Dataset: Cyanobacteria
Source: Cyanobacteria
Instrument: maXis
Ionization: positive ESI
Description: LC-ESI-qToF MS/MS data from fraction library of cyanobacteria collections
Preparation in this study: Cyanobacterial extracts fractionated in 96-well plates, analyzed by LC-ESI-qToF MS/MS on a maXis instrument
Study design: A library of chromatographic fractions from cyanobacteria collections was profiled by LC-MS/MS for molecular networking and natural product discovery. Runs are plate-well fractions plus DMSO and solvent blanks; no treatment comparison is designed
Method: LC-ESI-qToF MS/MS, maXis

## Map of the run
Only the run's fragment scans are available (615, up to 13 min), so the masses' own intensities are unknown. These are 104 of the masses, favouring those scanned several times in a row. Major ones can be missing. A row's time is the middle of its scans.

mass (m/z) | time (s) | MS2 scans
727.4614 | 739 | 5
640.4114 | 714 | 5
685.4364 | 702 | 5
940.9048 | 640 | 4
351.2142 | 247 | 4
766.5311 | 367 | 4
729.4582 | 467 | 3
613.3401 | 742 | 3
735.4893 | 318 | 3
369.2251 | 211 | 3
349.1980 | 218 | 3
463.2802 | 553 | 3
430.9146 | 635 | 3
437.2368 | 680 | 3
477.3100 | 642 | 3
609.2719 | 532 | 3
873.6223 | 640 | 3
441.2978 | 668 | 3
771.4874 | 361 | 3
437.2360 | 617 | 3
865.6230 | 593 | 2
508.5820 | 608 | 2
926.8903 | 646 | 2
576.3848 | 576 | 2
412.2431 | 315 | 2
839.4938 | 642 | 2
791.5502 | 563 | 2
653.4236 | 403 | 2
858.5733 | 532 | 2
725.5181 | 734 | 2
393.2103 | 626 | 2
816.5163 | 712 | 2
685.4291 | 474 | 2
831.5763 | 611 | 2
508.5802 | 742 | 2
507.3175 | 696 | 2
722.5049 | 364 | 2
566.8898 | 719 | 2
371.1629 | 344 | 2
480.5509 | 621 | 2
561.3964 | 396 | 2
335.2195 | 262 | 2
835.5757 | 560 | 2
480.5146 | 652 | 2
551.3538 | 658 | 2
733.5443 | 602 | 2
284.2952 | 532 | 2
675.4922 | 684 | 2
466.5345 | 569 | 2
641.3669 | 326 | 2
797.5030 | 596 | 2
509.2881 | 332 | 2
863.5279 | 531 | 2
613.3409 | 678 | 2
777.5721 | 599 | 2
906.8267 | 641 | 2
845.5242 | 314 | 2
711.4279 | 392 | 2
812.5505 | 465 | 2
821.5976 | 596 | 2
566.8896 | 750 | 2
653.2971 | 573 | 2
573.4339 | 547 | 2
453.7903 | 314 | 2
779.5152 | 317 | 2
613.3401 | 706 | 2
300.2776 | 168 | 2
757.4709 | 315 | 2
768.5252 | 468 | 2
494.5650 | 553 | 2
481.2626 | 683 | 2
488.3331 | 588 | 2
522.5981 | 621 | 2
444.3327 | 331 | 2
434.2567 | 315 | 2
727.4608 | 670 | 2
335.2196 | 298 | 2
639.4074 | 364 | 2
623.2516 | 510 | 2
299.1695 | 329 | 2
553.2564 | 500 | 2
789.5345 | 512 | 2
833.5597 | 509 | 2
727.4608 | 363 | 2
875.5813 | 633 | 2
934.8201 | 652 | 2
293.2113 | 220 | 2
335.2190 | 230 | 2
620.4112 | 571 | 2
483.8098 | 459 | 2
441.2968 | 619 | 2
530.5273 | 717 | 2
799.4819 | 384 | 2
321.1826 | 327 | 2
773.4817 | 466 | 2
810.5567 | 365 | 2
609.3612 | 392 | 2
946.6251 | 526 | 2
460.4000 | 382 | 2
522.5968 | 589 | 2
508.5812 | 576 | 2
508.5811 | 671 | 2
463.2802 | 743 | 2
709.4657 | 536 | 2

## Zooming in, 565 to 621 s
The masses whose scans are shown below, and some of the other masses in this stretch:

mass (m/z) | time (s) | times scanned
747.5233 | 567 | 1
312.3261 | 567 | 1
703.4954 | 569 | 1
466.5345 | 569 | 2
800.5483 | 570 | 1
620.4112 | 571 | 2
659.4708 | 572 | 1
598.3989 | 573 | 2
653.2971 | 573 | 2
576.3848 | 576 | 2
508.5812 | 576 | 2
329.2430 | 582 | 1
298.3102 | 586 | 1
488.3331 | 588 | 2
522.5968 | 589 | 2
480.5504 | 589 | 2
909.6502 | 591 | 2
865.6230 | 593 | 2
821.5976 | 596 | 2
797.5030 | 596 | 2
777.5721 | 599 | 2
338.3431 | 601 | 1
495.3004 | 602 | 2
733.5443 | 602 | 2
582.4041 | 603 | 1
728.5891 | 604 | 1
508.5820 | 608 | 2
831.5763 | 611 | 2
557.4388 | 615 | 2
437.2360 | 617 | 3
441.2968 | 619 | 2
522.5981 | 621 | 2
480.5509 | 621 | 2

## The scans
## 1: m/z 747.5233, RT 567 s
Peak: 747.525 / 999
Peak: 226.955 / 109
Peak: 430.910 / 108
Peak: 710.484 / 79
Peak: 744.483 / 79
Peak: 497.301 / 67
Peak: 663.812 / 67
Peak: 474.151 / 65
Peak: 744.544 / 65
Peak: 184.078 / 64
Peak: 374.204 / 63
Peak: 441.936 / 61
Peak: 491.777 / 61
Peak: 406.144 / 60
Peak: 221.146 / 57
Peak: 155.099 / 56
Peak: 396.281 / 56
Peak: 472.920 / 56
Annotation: Ion formula C38H76NaO12+; adduct and structure open. Another ion of the same compound would help confirm this.

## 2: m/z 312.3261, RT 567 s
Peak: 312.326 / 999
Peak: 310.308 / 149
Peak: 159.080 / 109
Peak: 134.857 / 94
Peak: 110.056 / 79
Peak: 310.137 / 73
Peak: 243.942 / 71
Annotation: Tentative composition C20H42NO+.

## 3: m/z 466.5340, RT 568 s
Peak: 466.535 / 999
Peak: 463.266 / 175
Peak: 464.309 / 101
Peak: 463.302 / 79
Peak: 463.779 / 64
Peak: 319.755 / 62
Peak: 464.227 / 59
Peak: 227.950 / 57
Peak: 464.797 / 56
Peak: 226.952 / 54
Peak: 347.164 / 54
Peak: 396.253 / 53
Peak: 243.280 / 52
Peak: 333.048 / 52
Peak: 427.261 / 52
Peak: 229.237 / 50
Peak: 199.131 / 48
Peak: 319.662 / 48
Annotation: Tentative composition C32H68N+. A better scan would help confirm this.

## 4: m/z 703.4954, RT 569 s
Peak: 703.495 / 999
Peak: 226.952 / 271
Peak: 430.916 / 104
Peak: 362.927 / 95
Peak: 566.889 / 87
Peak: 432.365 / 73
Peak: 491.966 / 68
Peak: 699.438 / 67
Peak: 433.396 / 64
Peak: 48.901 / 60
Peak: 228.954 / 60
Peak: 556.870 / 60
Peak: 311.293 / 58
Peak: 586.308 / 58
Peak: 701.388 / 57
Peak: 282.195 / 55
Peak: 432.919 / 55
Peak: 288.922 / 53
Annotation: Ion formula C36H72NaO11+; adduct and structure open. Another ion of the same compound would help confirm this.

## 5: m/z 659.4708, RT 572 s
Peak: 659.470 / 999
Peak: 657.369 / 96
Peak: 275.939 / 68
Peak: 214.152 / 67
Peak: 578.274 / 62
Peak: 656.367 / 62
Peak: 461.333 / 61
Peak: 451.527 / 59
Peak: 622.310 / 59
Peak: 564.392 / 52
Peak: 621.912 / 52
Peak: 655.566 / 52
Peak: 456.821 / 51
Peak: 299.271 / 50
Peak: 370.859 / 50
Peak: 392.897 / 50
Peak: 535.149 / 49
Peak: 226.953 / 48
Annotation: Ion formula C34H68NaO10+; adduct and structure open. Another ion of the same compound would help confirm this.

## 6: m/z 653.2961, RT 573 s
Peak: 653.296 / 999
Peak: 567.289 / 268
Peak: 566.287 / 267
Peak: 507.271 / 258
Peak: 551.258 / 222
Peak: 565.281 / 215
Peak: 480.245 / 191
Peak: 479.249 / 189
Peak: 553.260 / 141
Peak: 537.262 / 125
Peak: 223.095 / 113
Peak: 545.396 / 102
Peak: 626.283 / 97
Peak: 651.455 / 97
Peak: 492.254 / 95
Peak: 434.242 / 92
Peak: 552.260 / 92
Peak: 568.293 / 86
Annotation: Tentative composition C37H41N4O7+. A better scan would help confirm this.
Peaks:
- 434.242 = C26H32N3O3+
- 551.258 = C34H35N2O5+
- 565.281 = C34H37N4O4+ (C3H4O3 lost)
- 567.289 = C35H39N2O5+ (C2H2N2O2 lost)
- 626.283 = C36H40N3O7+ (HCN lost)
- 653.296 = C37H41N4O7+ precursor

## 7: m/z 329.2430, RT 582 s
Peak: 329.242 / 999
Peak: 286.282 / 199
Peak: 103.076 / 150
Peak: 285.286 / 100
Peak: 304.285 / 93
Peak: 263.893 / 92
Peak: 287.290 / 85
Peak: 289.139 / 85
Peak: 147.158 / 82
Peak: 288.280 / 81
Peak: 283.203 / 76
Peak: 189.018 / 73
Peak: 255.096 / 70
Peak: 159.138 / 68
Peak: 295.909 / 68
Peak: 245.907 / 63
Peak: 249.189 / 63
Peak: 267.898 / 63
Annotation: Tentative composition C20H34NaO2+. Another ion of the same compound would help confirm this.

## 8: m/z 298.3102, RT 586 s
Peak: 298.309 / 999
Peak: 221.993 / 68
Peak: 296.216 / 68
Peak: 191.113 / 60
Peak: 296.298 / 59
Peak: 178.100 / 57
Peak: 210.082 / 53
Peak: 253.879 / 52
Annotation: Tentative composition C19H40NO+.

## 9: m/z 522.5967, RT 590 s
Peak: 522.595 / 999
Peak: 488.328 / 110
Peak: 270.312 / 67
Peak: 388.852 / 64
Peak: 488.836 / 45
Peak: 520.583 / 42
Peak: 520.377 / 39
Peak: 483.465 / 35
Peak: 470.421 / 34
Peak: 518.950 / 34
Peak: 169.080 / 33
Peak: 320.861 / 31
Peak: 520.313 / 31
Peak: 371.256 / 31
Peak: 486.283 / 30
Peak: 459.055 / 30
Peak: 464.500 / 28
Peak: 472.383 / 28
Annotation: Tentative composition C36H76N+.

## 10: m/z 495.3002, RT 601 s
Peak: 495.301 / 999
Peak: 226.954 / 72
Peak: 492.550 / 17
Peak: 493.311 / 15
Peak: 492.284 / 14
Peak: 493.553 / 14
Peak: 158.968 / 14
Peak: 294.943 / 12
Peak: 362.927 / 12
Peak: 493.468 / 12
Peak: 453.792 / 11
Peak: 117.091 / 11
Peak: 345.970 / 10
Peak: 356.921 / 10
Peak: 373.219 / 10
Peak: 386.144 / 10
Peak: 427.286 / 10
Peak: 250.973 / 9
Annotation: Ion formula C29H45NaO3P+; adduct and structure open. Another ion of the same compound would help confirm this.

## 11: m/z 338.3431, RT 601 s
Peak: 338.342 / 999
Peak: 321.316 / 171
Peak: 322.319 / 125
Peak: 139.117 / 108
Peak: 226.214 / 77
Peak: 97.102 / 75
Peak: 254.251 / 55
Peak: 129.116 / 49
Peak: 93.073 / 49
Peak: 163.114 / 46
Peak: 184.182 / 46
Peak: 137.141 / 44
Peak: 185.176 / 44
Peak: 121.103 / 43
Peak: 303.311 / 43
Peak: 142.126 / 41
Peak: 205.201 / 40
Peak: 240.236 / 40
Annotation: Probably FA 22:1 amide, C22H43NO, as [M+H]+.

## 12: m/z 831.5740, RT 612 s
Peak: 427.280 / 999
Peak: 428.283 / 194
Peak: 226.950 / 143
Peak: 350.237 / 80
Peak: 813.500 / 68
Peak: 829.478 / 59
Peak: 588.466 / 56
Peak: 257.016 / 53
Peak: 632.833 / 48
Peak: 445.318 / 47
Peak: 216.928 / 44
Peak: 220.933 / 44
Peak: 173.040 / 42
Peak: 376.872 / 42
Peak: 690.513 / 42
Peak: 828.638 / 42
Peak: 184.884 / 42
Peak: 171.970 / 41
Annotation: Tentative composition C50H80NaO8+.

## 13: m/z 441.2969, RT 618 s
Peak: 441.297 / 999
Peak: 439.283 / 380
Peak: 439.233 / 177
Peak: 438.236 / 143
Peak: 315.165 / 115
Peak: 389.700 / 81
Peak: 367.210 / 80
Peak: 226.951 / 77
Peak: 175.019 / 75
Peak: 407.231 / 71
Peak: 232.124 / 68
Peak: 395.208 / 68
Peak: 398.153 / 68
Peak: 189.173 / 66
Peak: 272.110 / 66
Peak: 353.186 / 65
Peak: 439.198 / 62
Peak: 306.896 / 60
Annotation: Tentative composition C26H42NaO4+. A better scan would help confirm this.

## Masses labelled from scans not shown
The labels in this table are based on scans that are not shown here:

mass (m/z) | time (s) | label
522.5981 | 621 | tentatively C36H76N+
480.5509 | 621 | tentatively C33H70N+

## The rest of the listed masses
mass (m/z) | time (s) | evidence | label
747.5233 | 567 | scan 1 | probably C38H76NaO12+
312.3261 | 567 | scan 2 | tentatively C20H42NO+
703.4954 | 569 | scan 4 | probably C36H72NaO11+
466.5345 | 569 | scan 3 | tentatively C32H68N+
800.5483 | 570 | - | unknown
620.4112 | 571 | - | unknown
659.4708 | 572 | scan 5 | probably C34H68NaO10+
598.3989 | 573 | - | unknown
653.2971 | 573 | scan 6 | tentatively C37H41N4O7+
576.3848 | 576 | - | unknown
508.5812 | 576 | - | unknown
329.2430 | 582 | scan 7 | tentatively C20H34NaO2+
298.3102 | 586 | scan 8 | tentatively C19H40NO+
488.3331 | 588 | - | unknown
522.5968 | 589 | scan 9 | tentatively C36H76N+
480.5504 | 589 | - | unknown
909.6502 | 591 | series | probably an ethoxylated polymer, in a series 44.026 Da apart in neutral mass
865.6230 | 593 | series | probably an ethoxylated polymer, in a series 44.026 Da apart in neutral mass
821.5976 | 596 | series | probably an ethoxylated polymer, in a series 44.026 Da apart in neutral mass
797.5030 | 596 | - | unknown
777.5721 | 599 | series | probably an ethoxylated polymer, in a series 44.026 Da apart in neutral mass
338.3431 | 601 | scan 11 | likely FA 22:1 amide, C22H43NO [M+H]+, usually a lab contaminant
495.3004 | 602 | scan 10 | probably C29H45NaO3P+
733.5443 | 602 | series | probably an ethoxylated polymer, in a series 44.026 Da apart in neutral mass
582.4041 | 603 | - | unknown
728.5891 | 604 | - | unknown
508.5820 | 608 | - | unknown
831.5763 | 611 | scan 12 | tentatively C50H80NaO8+
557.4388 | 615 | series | probably an ethoxylated polymer, in a series 44.026 Da apart in neutral mass
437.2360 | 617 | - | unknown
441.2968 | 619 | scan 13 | tentatively C26H42NaO4+